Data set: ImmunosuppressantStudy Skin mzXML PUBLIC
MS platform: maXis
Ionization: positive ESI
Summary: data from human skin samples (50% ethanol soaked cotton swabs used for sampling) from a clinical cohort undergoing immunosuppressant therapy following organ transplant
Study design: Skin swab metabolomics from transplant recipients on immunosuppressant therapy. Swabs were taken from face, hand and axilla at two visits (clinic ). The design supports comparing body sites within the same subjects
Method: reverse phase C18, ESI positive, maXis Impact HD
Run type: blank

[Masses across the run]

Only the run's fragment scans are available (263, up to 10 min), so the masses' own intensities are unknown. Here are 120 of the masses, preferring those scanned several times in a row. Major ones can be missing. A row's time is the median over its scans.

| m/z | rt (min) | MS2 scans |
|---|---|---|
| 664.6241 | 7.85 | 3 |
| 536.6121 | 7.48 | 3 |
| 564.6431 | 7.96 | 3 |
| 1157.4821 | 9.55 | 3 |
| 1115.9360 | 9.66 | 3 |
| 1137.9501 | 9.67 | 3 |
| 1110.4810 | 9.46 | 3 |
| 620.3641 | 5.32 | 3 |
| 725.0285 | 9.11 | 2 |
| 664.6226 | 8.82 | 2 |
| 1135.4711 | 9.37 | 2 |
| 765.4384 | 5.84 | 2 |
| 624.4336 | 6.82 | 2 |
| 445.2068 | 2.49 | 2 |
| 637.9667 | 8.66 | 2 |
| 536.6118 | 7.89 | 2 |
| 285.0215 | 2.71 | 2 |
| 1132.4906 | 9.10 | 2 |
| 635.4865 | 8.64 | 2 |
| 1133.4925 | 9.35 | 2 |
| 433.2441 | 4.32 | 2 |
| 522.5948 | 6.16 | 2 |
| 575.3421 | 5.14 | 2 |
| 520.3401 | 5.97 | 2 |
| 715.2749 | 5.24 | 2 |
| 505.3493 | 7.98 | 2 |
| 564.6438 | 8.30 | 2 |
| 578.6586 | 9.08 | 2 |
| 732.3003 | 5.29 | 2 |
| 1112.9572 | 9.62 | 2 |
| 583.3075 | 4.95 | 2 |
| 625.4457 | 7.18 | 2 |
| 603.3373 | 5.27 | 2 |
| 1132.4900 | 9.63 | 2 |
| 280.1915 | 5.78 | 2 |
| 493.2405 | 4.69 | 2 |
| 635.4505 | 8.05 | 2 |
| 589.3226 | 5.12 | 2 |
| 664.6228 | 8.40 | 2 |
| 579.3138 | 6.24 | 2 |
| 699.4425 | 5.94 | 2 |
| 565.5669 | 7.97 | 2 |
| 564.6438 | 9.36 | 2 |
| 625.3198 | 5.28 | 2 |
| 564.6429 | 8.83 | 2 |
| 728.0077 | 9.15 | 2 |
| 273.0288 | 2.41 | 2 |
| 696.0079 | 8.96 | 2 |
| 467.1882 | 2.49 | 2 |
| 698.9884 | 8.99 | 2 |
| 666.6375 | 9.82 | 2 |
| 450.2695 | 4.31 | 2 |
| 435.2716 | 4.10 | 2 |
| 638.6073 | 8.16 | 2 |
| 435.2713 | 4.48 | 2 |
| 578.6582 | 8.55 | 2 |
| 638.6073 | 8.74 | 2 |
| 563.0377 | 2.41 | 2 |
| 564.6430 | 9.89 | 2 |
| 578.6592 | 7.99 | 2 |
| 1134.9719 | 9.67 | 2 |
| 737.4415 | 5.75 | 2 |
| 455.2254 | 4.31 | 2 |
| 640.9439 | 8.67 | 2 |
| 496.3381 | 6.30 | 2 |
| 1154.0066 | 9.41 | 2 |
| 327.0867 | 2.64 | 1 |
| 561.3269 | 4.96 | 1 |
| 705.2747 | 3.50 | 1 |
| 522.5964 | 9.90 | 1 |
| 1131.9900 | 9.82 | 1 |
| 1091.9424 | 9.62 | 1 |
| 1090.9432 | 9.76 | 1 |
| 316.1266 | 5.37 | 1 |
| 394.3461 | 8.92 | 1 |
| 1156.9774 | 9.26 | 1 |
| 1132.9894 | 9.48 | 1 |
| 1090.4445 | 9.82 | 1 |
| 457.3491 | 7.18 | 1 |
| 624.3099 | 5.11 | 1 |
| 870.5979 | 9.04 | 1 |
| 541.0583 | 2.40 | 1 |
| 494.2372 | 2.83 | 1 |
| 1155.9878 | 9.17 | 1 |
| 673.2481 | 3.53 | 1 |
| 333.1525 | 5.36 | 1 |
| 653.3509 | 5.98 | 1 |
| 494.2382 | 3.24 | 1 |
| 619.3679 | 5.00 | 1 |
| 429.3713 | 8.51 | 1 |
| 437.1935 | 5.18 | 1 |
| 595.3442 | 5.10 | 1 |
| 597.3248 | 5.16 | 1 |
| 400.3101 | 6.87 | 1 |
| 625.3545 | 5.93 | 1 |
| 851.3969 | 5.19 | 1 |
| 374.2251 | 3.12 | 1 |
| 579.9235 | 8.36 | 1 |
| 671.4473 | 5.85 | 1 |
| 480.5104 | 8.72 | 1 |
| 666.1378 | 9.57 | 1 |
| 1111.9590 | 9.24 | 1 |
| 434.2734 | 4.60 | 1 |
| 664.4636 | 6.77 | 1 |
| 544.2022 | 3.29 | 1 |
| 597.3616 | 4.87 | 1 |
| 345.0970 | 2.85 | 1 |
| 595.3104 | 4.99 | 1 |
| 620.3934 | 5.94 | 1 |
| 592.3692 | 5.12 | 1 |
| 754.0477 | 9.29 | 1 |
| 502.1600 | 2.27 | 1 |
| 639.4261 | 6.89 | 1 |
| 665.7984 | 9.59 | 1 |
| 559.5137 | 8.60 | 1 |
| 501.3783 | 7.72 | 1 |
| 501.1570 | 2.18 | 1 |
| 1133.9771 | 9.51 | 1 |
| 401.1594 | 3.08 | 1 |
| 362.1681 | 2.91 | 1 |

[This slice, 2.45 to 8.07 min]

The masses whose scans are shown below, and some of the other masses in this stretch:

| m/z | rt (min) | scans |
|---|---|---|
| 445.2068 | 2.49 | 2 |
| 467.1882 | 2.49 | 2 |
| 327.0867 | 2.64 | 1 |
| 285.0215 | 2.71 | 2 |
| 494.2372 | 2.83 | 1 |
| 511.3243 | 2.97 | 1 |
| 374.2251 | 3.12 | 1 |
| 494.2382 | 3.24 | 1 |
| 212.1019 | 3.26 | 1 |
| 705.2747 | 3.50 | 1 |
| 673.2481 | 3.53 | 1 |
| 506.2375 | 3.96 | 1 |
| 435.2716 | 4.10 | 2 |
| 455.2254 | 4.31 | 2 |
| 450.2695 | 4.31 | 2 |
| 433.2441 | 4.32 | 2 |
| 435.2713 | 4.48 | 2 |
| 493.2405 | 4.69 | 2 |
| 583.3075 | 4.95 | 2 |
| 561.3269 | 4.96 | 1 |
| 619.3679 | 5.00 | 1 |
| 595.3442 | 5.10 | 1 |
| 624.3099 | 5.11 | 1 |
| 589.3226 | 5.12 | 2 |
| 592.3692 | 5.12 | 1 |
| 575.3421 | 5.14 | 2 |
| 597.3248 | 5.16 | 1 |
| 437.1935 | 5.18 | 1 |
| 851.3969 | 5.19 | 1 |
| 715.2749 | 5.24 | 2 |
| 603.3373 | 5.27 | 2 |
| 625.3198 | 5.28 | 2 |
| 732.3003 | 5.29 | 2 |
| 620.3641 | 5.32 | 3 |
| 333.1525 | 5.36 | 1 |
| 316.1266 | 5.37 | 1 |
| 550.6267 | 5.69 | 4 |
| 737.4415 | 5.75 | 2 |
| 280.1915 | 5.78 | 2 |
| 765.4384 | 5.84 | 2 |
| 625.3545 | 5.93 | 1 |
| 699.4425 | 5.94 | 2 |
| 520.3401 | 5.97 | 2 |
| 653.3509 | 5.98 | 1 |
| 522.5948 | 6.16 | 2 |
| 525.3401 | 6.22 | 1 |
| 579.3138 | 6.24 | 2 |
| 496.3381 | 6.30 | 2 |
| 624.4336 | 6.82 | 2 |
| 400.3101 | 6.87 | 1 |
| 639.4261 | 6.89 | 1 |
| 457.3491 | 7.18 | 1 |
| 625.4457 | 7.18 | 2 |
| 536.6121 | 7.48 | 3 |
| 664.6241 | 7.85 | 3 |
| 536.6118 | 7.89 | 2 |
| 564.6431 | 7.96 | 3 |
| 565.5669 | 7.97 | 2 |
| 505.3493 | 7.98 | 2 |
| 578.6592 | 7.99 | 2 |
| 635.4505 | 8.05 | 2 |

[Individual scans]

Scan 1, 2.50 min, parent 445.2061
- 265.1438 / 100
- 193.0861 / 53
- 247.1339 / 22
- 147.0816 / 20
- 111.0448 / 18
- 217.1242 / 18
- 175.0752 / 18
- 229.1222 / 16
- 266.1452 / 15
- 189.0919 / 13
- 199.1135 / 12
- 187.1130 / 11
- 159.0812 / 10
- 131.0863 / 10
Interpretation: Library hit: CC(C=CC1(O)C2(C)COC1(C)CC(OC1OC(CO)C(O)C(O)C1O)C2)=CC(=O)O; C21H32O10; [M+H]+. Regioisomers cannot be ruled out by MS2.
Assigned peaks: 265.1438 = C15H21O4+; 247.1339 = C15H19O3+; 229.1222 = C15H17O2+; 193.0861 = C11H13O3+; 189.0919 = C12H13O2+; 187.1130 = C13H15O+; 175.0752 = C11H11O2+; 159.0812 = C11H11O+; 147.0816 = C10H11O+; 131.0863 = C10H11+; 111.0448 = C6H7O2+

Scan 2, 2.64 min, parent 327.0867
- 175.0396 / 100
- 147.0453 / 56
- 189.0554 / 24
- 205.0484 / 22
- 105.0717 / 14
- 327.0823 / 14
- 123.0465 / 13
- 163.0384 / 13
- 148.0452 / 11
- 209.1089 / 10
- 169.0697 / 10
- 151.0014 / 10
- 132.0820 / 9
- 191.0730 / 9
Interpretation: The ion is C18H15O6+. (p = 0.98).
Assigned peaks: 205.0484 = C11H9O4+; 189.0554 = C11H9O3+; 175.0396 = C10H7O3+; 163.0384 = C9H7O3+

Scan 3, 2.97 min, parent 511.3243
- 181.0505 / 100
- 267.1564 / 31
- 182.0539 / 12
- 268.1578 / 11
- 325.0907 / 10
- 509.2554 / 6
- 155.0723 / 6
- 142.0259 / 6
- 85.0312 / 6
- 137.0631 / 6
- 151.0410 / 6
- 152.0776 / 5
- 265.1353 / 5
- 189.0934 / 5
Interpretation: The ion is C26H48NaO8+. A better scan would help confirm this. (p = 0.96).
Assigned peaks: 267.1564 = C13H24NaO4+; 181.0505 = C9H9O4+

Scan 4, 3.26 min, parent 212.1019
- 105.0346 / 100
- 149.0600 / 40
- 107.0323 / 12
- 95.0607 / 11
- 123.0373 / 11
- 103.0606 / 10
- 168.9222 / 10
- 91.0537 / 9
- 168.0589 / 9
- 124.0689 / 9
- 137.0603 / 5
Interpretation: Low-mass fragments fit 95.0607 C5H7N2+. No formula scored well. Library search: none.

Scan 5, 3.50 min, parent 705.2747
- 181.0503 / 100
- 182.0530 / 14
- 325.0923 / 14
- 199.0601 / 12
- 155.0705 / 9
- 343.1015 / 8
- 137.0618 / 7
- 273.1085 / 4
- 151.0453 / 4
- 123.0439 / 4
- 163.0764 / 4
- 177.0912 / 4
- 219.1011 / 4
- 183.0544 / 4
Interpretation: The ion is C35H45O15+. (p = 1.00). Likely class: Lignan glycosides.
Assigned peaks: 343.1015 = C15H19O9+; 325.0923 = C15H17O8+; 219.1011 = C13H15O3+; 199.0601 = C9H11O5+; 181.0503 = C9H9O4+; 177.0912 = C11H13O2+; 163.0764 = C10H11O2+; 155.0705 = C8H11O3+; 123.0439 = C7H7O2+

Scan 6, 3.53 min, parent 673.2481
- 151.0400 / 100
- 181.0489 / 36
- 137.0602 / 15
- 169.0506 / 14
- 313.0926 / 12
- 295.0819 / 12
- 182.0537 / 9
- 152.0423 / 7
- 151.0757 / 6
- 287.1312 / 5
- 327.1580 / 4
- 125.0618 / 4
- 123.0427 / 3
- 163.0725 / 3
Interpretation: The ion is C34H41O14+. (p = 0.97).
Assigned peaks: 327.1580 = C20H23O4+; 313.0926 = C14H17O8+; 295.0819 = C14H15O7+; 181.0489 = C9H9O4+; 169.0506 = C8H9O4+; 151.0757 = C9H11O2+; 151.0400 = C8H7O3+; 137.0602 = C8H9O2+

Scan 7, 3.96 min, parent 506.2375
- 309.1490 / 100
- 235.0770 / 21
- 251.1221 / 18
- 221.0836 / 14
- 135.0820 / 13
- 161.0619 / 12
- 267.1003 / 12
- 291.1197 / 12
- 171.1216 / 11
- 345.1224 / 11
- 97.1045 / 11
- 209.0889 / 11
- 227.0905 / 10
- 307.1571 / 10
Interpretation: Ion C26H36NO9+, likely [M+NH4]+ of C26H32O9; structure open. A better scan would help confirm this. (p = 0.89).
Assigned peaks: 345.1224 = C18H19NO6+•; 309.1490 = C20H21O3+; 307.1571 = C20H21NO2+•; 267.1003 = C17H15O3+; 235.0770 = C16H11O2+; 227.0905 = C11H15O5+; 221.0836 = C15H11NO+•

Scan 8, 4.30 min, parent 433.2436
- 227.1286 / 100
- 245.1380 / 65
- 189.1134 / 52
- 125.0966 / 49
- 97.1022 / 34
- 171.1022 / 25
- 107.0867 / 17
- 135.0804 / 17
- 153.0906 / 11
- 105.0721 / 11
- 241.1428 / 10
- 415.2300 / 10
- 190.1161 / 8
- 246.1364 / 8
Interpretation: Best ion formula, uncertain: C21H37O9+.
Assigned peaks: 245.1380 = C12H21O5+; 241.1428 = C13H21O4+; 227.1286 = C12H19O4+; 189.1134 = C9H17O4+; 171.1022 = C9H15O3+; 153.0906 = C9H13O2+; 135.0804 = C9H11O+; 125.0966 = C8H13O+; 97.1022 = C7H13+

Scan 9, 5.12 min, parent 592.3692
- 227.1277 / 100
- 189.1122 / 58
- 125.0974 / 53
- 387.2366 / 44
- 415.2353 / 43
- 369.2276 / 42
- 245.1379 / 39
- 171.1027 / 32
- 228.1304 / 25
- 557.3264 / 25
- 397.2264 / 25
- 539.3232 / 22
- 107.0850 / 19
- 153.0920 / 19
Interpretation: Ion C29H54NO11+, likely [M+NH4]+ of C29H50O11; structure open. (p = 0.96).
Assigned peaks: 539.3232 = C29H47O9+; 415.2353 = C21H35O8+; 387.2366 = C20H35O7+; 369.2276 = C20H33O6+; 245.1379 = C12H21O5+; 227.1277 = C12H19O4+; 189.1122 = C9H17O4+; 171.1027 = C9H15O3+; 153.0920 = C9H13O2+; 107.0850 = C8H11+

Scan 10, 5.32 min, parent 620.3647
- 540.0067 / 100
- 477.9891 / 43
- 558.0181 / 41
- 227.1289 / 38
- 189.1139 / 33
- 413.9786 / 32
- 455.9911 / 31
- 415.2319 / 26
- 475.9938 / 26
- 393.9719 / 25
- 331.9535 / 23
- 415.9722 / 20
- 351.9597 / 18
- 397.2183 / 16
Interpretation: The ion is C30H54NO12+. A better scan would help confirm this. Some main peaks are unassigned, so the spectrum may be mixed.

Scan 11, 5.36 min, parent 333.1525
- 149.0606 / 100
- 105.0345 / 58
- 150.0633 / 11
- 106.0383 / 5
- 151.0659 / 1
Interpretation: Likely Diethylene glycol dibenzoate, O=C(OCCOCCOC(=O)c1ccccc1)c1ccccc1 (C18H18O5, [M+NH4]+). What was isolated is the M+1 isotope of that ion. (p = 0.72)

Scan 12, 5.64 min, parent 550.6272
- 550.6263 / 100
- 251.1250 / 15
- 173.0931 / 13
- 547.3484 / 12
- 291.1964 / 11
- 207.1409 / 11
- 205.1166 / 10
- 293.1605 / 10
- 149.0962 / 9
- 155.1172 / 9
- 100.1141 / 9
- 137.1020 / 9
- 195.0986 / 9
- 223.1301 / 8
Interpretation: Best ion formula, uncertain: C38H80N+.

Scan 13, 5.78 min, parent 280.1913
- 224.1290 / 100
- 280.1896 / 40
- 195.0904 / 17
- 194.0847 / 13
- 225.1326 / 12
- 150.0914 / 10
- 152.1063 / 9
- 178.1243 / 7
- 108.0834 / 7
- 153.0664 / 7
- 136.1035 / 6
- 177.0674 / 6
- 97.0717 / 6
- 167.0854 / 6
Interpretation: Ion C16H26NO3+, likely [M+H]+ of C16H25NO3; structure open. A better scan would help confirm this. (p = 0.78).
Assigned peaks: 280.1896 = C16H26NO3+ (precursor); 224.1290 = C12H18NO3+; 167.0854 = C13H11+; 152.1063 = C9H14NO+; 150.0914 = C9H12NO+

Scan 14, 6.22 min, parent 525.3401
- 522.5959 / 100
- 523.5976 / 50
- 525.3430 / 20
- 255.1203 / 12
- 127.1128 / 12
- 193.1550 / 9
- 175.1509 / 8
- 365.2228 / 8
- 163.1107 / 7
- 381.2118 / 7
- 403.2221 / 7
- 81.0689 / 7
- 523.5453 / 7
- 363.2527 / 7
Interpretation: Low-mass fragments fit 127.1128 C8H15O+. No formula scored well. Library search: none.

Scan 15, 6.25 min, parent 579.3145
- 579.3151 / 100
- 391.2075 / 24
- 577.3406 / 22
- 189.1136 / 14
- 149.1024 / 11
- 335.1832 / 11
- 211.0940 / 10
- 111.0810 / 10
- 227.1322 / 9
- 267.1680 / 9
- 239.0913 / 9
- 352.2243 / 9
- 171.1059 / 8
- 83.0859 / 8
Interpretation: Low-mass fragments fit 111.0810 C7H11O+, 83.0859 C6H11+. No formula scored well. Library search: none.

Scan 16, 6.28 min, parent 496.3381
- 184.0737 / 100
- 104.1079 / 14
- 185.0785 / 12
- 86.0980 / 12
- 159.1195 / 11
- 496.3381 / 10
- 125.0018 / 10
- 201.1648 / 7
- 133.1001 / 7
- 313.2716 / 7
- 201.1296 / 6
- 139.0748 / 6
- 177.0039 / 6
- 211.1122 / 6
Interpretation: [M+H]+ of LPC 16:0, C24H50NO7P (rule-based lipid annotation). The spectrum gives chain length, not branching or attachment site.
Assigned peaks: 496.3381 = C24H51NO7P+ (precursor); 211.1122 = C15H15O+; 201.1648 = C15H21+; 184.0737 = C5H15NO4P+; 139.0748 = C8H11O2+; 104.1079 = C5H14NO+

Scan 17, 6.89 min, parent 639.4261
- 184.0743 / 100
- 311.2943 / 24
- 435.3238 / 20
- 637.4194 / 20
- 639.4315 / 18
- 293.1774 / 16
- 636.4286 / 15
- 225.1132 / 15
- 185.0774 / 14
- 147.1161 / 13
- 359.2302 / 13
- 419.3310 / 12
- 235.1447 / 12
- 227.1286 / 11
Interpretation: Low-mass fragments fit 147.1161 C11H15+. No formula scored well. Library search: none.

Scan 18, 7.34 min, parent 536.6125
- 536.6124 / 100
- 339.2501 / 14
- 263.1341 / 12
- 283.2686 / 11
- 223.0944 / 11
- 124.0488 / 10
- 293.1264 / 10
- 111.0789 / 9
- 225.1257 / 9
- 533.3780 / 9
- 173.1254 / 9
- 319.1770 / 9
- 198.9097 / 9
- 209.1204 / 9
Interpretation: Best ion formula, uncertain: C37H78N+.

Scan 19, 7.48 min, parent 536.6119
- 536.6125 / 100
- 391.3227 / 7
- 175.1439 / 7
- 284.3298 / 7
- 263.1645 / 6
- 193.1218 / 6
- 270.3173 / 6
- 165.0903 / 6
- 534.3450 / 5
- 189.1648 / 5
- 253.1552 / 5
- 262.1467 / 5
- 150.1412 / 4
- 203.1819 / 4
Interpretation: Best ion formula, uncertain: C37H78N+.

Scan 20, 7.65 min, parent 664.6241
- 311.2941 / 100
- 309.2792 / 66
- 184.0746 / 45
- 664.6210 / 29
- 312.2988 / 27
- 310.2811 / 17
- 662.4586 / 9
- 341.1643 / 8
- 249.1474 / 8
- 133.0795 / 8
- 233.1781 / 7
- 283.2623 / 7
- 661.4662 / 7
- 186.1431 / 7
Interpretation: Candidate ion formulas, none certain: C42H82NO4+ 0.72. If C42H82NO4+: peaks explained: 311.2941 C20H39O2+, 309.2792 C20H37O2+, 283.2623 C18H35O2+, 249.1474 C15H21O3+. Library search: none.

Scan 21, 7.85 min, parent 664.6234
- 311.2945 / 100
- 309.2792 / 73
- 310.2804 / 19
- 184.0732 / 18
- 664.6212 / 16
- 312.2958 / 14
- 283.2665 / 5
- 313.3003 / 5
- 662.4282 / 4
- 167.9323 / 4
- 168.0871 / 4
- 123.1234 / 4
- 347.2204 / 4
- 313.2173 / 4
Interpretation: Candidate ion formulas, none certain: C42H82NO4+ 0.75. If C42H82NO4+: assigned ions: 311.2945 C20H39O2+, 309.2792 C20H37O2+. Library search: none.

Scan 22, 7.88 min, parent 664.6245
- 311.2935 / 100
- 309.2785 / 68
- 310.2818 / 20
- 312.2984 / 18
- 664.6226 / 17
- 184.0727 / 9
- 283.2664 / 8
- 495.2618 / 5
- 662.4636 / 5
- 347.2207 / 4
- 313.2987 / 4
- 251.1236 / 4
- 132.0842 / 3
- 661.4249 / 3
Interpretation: Candidate ion formulas, none certain: C42H82NO4+ 0.73. If C42H82NO4+: assigned ions: 311.2935 C20H39O2+, 309.2785 C20H37O2+. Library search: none.

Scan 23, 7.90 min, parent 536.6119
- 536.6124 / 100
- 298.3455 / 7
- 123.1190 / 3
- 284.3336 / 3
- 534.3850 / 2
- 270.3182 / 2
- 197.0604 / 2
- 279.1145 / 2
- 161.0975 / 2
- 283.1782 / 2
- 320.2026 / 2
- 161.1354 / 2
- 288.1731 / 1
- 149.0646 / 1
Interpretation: Best ion formula, uncertain: C37H78N+.

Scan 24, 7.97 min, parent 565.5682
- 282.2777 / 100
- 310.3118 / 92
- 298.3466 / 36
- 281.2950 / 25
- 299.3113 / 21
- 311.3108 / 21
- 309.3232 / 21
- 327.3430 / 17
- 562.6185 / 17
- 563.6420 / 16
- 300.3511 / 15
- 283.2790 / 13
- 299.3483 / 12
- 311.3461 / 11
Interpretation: Best ion formula, uncertain: C36H73N2O2+. (p = 0.58).
Assigned peaks: 310.3118 = C20H40NO+; 298.3466 = C20H44N+; 282.2777 = C18H36NO+; 281.2950 = C18H37N2+
Chance of each structure for C36H72N2O2 [M+H]+: N-[2-(hexadecanoylamino)ethyl]octadecanamide, CCCCCCCCCCCCCCCCCC(=O)NCCNC(=O)CCCCCCCCCCCCCCC 39%; N-[4-(hexadecanoylamino)butyl]hexadecanamide, CCCCCCCCCCCCCCCC(=O)NCCCCNC(=O)CCCCCCCCCCCCCCC 3%; other 58%

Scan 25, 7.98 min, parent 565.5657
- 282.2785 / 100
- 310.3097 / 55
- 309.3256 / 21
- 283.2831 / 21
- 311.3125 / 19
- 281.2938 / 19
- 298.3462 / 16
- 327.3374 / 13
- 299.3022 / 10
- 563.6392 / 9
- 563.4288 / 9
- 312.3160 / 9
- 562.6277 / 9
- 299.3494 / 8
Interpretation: Best ion formula, uncertain: C36H73N2O2+. (p = 0.78).
Assigned peaks: 327.3374 = C20H43N2O+; 310.3097 = C20H40NO+; 309.3256 = C20H41N2+; 298.3462 = C20H44N+; 282.2785 = C18H36NO+; 281.2938 = C18H37N2+
Chance of each structure for C36H72N2O2 [M+H]+: N-[2-(hexadecanoylamino)ethyl]octadecanamide, CCCCCCCCCCCCCCCCCC(=O)NCCNC(=O)CCCCCCCCCCCCCCC 21%; N-[4-(hexadecanoylamino)butyl]hexadecanamide, CCCCCCCCCCCCCCCC(=O)NCCCCNC(=O)CCCCCCCCCCCCCCC 9%; other 70%

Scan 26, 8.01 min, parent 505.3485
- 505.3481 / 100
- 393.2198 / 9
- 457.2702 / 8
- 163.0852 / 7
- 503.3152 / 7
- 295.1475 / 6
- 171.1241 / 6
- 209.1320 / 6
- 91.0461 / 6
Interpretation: Best ion formula, uncertain: C28H50NaO6+. A better scan would help confirm this.

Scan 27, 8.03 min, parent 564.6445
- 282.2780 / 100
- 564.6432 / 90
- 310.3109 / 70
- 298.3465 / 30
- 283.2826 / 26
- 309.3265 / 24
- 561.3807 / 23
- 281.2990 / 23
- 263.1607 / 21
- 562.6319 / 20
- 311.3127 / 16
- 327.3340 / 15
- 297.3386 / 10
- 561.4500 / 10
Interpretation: Best ion formula, uncertain: C39H82N+. Some main peaks are unassigned, so the spectrum may be mixed.

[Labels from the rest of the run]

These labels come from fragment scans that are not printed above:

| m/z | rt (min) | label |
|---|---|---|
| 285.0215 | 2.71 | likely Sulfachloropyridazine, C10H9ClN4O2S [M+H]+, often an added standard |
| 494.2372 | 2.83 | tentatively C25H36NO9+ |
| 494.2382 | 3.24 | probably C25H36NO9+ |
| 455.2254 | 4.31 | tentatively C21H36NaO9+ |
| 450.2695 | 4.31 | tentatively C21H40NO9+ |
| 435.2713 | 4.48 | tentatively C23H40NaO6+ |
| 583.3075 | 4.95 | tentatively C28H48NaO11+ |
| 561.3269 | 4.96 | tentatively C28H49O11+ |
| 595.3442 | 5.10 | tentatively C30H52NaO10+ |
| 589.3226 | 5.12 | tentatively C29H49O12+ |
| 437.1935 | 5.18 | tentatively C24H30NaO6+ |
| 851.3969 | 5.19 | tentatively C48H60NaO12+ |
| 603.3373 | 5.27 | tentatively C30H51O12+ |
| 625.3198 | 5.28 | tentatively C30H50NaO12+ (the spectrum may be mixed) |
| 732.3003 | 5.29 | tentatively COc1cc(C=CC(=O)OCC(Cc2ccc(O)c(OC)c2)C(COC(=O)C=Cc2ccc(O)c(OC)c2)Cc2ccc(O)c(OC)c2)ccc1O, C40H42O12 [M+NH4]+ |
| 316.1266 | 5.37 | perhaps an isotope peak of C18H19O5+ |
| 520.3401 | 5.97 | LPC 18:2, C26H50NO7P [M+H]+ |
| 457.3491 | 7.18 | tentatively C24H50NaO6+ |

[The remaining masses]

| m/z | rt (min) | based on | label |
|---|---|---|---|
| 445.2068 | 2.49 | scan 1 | putatively CC(C=CC1(O)C2(C)COC1(C)CC(OC1OC(CO)C(O)C(O)C1O)C2)=CC(=O)O or an isomer, C21H32O10 [M+H]+ |
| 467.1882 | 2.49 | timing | probably [M+Na]+ of the molecule that gives 445.2068 (C21H32O10) |
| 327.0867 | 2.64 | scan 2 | C18H15O6+ |
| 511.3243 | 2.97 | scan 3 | probably C26H48NaO8+ |
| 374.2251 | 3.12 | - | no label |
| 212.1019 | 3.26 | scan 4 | no label |
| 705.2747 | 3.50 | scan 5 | C35H45O15+ |
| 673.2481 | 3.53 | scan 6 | C34H41O14+ |
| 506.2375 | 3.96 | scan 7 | probably C26H32O9 [M+NH4]+ |
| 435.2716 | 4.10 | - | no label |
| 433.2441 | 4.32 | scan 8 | tentatively C21H37O9+ |
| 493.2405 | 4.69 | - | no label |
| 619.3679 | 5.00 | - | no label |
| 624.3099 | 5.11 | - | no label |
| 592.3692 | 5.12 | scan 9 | probably C29H50O11 [M+NH4]+ |
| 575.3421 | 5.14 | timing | probably [M+H]+ of the molecule that gives 592.3692 (C29H50O11) |
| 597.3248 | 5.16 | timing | probably [M+Na]+ of the molecule that gives 592.3692 (C29H50O11) |
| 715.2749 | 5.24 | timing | probably [M+H]+ of the molecule that gives 732.3003 (C40H42O12) |
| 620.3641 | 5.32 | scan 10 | probably C30H54NO12+ (the spectrum may be mixed) |
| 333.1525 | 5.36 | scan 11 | perhaps an isotope peak of C18H22NO5+ |
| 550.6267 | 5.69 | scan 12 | tentatively C38H80N+ |
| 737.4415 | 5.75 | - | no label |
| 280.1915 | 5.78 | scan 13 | probably C16H25NO3 [M+H]+ |
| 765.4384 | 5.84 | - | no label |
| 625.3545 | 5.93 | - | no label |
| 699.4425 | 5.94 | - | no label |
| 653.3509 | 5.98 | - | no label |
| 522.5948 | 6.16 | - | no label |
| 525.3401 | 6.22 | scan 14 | no label |
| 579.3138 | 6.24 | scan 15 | no label |
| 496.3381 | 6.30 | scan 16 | LPC 16:0, C24H50NO7P [M+H]+ |
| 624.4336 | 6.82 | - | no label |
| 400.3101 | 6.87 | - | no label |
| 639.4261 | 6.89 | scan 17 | no label |
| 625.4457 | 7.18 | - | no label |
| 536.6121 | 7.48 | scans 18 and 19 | tentatively C37H78N+ |
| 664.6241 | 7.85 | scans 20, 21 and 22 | no label |
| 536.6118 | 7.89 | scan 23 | tentatively C37H78N+ |
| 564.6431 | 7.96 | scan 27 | tentatively C39H82N+ (the spectrum may be mixed) |
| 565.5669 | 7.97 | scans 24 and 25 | tentatively C36H73N2O2+ |
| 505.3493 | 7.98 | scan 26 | tentatively C28H50NaO6+ |
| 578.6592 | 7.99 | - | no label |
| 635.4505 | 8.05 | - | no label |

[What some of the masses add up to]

- At 2.49 min, 2 masses probably come from one molecule, putatively CC(C=CC1(O)C2(C)COC1(C)CC(OC1OC(CO)C(O)C(O)C1O)C2)=CC(=O)O or an isomer (C21H32O10): 445.2068 [M+H]+ and 467.1882 [M+Na]+.
- At 5.12 min, 3 masses probably come from one molecule, C29H50O11: 592.3692 [M+NH4]+, 575.3421 [M+H]+ and 597.3248 [M+Na]+.
- At 5.29 min, 2 masses probably come from one molecule, tentatively COc1cc(C=CC(=O)OCC(Cc2ccc(O)c(OC)c2)C(COC(=O)C=Cc2ccc(O)c(OC)c2)Cc2ccc(O)c(OC)c2)ccc1O (C40H42O12): 732.3003 [M+NH4]+ and 715.2749 [M+H]+.